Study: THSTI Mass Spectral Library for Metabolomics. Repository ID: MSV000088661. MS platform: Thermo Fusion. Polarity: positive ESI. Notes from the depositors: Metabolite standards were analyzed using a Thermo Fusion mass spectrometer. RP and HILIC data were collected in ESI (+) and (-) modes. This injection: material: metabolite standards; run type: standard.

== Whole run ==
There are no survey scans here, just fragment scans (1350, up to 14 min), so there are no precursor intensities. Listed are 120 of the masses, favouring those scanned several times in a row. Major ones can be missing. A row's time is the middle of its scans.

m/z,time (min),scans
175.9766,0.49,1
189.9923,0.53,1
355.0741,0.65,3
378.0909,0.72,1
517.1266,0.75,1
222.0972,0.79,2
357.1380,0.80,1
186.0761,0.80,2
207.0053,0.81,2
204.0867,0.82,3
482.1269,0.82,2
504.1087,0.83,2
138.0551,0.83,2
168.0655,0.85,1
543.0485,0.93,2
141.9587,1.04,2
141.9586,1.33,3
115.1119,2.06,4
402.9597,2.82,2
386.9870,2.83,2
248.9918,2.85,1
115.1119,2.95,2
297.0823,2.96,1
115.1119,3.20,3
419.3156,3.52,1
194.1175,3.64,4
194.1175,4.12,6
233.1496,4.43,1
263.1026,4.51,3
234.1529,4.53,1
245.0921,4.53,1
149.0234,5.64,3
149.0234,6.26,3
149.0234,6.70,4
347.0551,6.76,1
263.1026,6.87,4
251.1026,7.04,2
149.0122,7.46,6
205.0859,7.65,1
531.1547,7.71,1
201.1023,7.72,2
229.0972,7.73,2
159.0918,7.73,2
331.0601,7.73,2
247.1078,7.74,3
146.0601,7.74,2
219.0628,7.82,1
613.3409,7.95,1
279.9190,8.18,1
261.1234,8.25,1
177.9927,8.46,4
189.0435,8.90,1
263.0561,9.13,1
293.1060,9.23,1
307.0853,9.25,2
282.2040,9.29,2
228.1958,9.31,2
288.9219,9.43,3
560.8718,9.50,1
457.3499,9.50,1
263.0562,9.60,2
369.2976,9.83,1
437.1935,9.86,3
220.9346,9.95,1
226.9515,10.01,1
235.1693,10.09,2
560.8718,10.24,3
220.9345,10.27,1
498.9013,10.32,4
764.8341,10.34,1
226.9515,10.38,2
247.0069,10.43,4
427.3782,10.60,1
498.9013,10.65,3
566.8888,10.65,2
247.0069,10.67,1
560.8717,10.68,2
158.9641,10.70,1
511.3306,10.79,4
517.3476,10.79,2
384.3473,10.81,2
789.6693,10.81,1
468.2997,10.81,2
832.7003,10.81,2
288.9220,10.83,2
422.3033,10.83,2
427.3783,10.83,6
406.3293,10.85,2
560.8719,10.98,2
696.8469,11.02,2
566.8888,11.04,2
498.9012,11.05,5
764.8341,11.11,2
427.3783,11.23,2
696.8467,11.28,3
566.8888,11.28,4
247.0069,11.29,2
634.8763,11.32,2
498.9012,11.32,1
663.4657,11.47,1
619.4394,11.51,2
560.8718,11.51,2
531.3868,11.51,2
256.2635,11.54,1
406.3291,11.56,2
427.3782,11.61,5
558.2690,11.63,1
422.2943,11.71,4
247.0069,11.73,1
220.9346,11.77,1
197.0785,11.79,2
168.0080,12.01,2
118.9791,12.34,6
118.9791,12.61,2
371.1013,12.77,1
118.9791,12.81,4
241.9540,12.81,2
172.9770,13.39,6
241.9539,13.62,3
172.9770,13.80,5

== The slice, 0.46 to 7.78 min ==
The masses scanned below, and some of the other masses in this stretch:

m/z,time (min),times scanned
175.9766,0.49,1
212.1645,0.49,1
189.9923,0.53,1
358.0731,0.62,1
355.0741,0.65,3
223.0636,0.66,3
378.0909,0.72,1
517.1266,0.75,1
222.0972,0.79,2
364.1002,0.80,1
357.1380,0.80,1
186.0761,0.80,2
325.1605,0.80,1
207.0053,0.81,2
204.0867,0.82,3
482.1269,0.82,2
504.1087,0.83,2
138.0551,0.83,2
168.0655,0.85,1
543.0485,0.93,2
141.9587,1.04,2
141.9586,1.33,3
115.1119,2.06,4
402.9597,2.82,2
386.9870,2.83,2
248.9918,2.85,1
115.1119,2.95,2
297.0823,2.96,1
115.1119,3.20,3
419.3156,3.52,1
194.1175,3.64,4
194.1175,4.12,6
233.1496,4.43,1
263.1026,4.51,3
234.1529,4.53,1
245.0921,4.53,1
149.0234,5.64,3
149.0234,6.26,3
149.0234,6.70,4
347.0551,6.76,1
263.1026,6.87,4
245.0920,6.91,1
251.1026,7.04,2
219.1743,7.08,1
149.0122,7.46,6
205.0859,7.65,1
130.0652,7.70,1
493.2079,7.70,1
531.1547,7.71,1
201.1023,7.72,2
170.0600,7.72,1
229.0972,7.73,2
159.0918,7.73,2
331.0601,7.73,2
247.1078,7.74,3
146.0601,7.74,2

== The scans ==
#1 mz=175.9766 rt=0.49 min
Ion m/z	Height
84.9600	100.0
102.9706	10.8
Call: Likely inorganic or metal-containing ion. (p = 0.80)

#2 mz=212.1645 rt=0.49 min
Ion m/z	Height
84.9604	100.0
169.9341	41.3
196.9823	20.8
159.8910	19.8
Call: Best ion formula, uncertain: C12H22NO2+. Some main peaks are unassigned, so the spectrum may be mixed.

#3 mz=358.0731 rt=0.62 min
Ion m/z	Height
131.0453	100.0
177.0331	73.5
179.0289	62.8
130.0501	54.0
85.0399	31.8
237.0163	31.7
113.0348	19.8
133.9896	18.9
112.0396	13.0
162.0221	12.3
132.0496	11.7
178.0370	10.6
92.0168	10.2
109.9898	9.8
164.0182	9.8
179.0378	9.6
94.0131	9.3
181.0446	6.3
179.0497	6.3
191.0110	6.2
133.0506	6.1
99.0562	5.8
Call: No formula scored well. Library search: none.

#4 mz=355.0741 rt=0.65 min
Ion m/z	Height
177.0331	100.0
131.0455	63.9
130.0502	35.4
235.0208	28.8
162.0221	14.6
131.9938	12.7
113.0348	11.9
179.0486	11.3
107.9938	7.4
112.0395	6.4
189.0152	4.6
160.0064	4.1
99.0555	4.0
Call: [M+H]+ of C10H18N4O6S2; a weak lead is Cys-Gly disulfide, NC(CSSCC(N)C(=O)NCC(=O)O)C(=O)NCC(=O)O or something close to it. (p = 0.63).
Peak assignments:
- 235.0208 C7H11N2O3S2+
- 179.0486 C5H11N2O3S+
- 177.0331 C5H9N2O3S+
- 162.0221 C5H8NO3S+
- 160.0064 C5H6NO3S+
- 131.0455 C4H7N2O3+
- 130.0502 C5H8NO3+
- 113.0348 C4H5N2O2+
- 112.0395 C5H6NO2+
- 99.0555 C4H7N2O+

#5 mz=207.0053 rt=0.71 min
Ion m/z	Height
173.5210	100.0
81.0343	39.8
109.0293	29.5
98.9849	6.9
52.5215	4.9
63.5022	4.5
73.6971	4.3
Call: Ion formula C6H8O6P+; adduct and structure open. Some main peaks are unassigned, so the spectrum may be mixed.

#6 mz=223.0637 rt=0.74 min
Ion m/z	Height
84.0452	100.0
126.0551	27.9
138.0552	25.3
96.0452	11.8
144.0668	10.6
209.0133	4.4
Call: No formula scored well. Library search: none.

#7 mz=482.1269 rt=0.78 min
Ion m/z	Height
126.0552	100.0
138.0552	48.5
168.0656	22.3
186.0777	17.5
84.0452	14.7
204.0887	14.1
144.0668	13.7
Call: No formula scored well. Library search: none.

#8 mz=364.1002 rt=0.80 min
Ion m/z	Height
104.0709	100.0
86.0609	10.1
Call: Ranked ion formulas (unconfirmed): C21H18NO3S+ 0.21. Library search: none.

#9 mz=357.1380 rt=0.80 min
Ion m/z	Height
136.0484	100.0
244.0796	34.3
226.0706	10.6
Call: Ranked ion formulas (unconfirmed): C12H22N4NaO7+ 0.13. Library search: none.

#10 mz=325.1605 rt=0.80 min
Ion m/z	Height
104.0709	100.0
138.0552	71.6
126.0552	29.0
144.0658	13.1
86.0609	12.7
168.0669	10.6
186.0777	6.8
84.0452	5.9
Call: C12H25N2O8+; most likely C12H24N2O8 as [M+H]+. No structure assigned. (p = 0.70).
Chance of each structure for C12H24N2O8 [M+H]+:
- CC(=O)NC1C(OCC(N)(CO)CO)OC(CO)C(O)C1O (in silico), p=13%
- other, p=87%
Peak assignments:
- 144.0658 C6H10NO3+
- 138.0552 C7H8NO2+
- 126.0552 C6H8NO2+
- 104.0709 C4H10NO2+
- 86.0609 C4H8NO+
- 84.0452 C4H6NO+

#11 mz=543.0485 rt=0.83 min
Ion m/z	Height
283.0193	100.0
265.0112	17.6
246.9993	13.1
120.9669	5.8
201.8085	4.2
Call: Ion formula C12H26NaO18P2+; adduct and structure open. A better scan would help confirm this. (p = 0.94).
Peak assignments:
- 283.0193 C6H13NaO9P+
- 265.0112 C8H10O8P+

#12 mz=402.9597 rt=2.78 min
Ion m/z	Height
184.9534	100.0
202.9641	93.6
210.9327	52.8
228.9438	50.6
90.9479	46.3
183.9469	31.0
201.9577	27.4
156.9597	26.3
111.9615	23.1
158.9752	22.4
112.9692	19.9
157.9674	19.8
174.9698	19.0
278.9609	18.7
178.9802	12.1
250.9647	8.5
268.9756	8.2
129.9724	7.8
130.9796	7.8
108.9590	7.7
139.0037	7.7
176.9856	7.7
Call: Likely inorganic or metal-containing ion. (p = 0.80)

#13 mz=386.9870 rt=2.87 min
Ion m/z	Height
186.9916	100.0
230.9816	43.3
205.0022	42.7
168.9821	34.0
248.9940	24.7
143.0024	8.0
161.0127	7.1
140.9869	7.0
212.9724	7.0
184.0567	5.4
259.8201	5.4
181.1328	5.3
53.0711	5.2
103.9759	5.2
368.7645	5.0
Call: Likely metal adduct ion. (p = 0.82)

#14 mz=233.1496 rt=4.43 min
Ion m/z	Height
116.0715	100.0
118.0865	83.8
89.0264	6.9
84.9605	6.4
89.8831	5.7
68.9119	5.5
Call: C10H21N2O4+; most likely C10H20N2O4 as [M+H]+. No structure assigned. (p = 0.77).
Peak assignments:
- 118.0865 C5H12NO2+
- 116.0715 C5H10NO2+

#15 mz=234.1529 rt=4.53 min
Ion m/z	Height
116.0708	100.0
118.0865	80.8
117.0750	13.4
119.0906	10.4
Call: Ranked ion formulas (unconfirmed): C11H24NO2S+ 0.15. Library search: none.

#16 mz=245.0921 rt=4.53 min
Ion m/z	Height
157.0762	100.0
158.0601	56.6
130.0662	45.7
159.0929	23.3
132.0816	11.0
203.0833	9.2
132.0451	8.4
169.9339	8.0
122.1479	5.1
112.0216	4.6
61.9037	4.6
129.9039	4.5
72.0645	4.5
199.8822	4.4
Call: C13H13N2O3+; most likely C13H12N2O3 as [M+H]+. No structure assigned. (p = 0.77).
Peak assignments:
- 159.0929 C10H11N2+
- 158.0601 C10H8NO+
- 157.0762 C10H9N2+
- 132.0816 C9H10N+
- 132.0451 C8H6NO+
- 130.0662 C9H8N+

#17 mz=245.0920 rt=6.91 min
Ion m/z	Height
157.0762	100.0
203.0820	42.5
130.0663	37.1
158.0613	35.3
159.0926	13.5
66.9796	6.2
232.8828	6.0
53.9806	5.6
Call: C13H13N2O3+; most likely C13H12N2O3 as [M+H]+. No structure assigned. (p = 0.78).
Peak assignments:
- 203.0820 C11H11N2O2+
- 159.0926 C10H11N2+
- 158.0613 C10H8NO+
- 157.0762 C10H9N2+
- 130.0663 C9H8N+

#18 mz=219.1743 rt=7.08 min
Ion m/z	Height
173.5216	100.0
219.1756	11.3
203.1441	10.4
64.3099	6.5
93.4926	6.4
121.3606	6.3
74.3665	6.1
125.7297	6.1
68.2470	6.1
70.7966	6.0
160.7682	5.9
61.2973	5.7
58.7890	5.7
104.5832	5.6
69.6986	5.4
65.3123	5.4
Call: Ion formula C15H23O+; adduct and structure open. A better scan would help confirm this. Some main peaks are unassigned, so the spectrum may be mixed.

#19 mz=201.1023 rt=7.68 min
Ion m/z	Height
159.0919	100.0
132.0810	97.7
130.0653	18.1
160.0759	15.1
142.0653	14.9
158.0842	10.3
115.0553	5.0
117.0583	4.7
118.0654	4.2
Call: Ion formula C12H13N2O+; adduct and structure open. May be an in-source fragment. (p = 0.99).
Peak assignments:
- 160.0759 C10H10NO+
- 159.0919 C10H11N2+
- 158.0842 C10H10N2+•
- 142.0653 C10H8N+
- 132.0810 C9H10N+
- 130.0653 C9H8N+
- 118.0654 C8H8N+
- 115.0553 C9H7+

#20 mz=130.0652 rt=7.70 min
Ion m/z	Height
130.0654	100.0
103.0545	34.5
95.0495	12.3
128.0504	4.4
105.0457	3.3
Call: Level 2: Quinoline | C9H7N | [M+H]+ | c1ccc2ncccc2c1 Ambiguous: Isoquinoline (c1ccc2cnccc2c1) fits too. Class: Organoheterocyclic compounds / Quinolines and derivatives.
Peak assignments:
- 130.0654 precursor
- 103.0545 C8H7+

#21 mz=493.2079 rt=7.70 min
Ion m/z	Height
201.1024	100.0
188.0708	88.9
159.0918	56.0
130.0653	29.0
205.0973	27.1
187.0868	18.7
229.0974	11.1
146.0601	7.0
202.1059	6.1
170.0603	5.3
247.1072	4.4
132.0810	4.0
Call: Ion formula C26H29N4O6+; adduct and structure open. (p = 0.98).
Peak assignments:
- 229.0974 C13H13N2O2+
- 205.0973 C11H13N2O2+
- 201.1024 C12H13N2O+
- 188.0708 C11H10NO2+
- 187.0868 C11H11N2O+
- 170.0603 C11H8NO+
- 159.0918 C10H11N2+
- 146.0601 C9H8NO+
- 132.0810 C9H10N+
- 130.0653 C9H8N+

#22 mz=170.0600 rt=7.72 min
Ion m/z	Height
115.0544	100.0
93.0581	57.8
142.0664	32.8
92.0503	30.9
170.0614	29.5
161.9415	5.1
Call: Ion formula C11H8NO+; adduct and structure open. May be an in-source fragment. (p = 1.00).
Peak assignments:
- 170.0614 precursor
- 142.0664 C10H8N+
- 115.0544 C9H7+

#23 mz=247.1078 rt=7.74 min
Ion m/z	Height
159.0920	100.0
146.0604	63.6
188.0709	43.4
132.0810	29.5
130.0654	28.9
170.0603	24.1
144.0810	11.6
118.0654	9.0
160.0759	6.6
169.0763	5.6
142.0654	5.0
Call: [M+H]+, C13H14N2O3, CC(=O)NC(Cc1c[nH]c2ccccc12)C(=O)O, N-Acetyltryptophan [level 2].
Peak assignments:
- 188.0709 C11H10NO2+ (piece *C(Cc1c[nH]c2ccccc12)C(=O)O)
- 170.0603 C11H8NO+
- 169.0763 C11H9N2+
- 160.0759 C10H10NO+
- 159.0920 C10H11N2+ tryptophan immonium
- 146.0604 C9H8NO+
- 144.0810 C10H10N+
- 142.0654 C10H8N+
- 132.0810 C9H10N+ (piece *Cc1c[nH]c2ccccc12)
- 130.0654 C9H8N+ indolylmethyl (quinolinium)
- 118.0654 C8H8N+ (piece *c1c[nH]c2ccccc12)

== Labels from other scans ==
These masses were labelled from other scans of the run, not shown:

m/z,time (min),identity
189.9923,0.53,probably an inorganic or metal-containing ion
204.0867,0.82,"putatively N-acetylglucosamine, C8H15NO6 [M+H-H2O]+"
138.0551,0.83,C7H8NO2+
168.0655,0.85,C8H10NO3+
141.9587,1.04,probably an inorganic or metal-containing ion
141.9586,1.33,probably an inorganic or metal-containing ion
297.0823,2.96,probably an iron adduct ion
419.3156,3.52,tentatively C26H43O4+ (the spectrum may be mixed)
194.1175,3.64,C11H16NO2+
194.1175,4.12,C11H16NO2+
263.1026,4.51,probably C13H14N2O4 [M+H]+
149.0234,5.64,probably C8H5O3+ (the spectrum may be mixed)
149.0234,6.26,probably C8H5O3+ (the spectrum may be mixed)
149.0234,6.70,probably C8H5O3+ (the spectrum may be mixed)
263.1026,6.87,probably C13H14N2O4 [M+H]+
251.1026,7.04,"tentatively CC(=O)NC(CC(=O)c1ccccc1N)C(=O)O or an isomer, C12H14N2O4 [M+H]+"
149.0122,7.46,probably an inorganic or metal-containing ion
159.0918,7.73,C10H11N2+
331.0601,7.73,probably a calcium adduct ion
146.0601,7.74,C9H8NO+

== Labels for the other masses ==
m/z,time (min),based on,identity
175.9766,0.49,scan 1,probably an inorganic or metal-containing ion
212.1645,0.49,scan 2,tentatively C12H22NO2+ (the spectrum may be mixed)
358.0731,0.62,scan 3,not assigned
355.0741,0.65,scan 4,"tentatively Cys-Gly disulfide or an isomer, C10H18N4O6S2 [M+H]+"
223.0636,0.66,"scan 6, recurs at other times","not assigned (perhaps background, or a peak's tail)"
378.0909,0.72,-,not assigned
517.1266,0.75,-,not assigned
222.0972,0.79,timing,probably [M+H]+ of the molecule that gives 204.0867 (putatively N-acetylglucosamine)
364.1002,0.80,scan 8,not assigned
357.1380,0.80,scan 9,not assigned
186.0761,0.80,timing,probably [M+H-2H2O]+ of the molecule that gives 204.0867 (putatively N-acetylglucosamine)
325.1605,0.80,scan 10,probably C12H24N2O8 [M+H]+
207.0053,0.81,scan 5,probably C6H8O6P+ (the spectrum may be mixed)
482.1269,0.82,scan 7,not assigned
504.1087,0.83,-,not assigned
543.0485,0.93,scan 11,probably C12H26NaO18P2+
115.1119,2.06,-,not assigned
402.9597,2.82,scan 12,probably an inorganic or metal-containing ion
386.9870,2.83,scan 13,probably a metal adduct ion
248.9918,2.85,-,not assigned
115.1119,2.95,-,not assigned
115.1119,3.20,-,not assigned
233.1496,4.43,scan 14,probably C10H20N2O4 [M+H]+
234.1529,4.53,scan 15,not assigned
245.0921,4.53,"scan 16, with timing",probably [M+H-H2O]+ of the molecule that gives 263.1026 (C13H14N2O4)
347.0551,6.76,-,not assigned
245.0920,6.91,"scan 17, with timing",probably [M+H-H2O]+ of the molecule that gives 263.1026 (C13H14N2O4)
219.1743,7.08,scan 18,probably C15H23O+ (the spectrum may be mixed)
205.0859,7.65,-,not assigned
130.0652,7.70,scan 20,"putatively Quinoline or an isomer, C9H7N [M+H]+"
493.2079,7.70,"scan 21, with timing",probably [2M+H]+ of the molecule that gives 247.1078 (putatively N-Acetyltryptophan)
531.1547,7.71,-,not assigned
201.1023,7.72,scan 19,C12H13N2O+
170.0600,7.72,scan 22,C11H8NO+
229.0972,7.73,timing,probably [M+H-H2O]+ of the molecule that gives 247.1078 (putatively N-Acetyltryptophan)
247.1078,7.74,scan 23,"putatively N-Acetyltryptophan, C13H14N2O3 [M+H]+"

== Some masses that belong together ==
- At 0.82 min, 3 masses probably come from one molecule, putatively N-acetylglucosamine (C8H15NO6): 204.0867 [M+H-H2O]+, 222.0972 [M+H]+ and 186.0761 [M+H-2H2O]+.
- At 4.51 min, 2 masses probably come from one molecule, C13H14N2O4: 263.1026 [M+H]+ and 245.0921 [M+H-H2O]+.
- At 6.87 min, 2 masses probably come from one molecule, C13H14N2O4: 263.1026 [M+H]+ and 245.0920 [M+H-H2O]+.
- At 7.74 min, 3 masses probably come from one molecule, putatively N-Acetyltryptophan (C13H14N2O3): 247.1078 [M+H]+, 229.0972 [M+H-H2O]+ and 493.2079 [2M+H]+.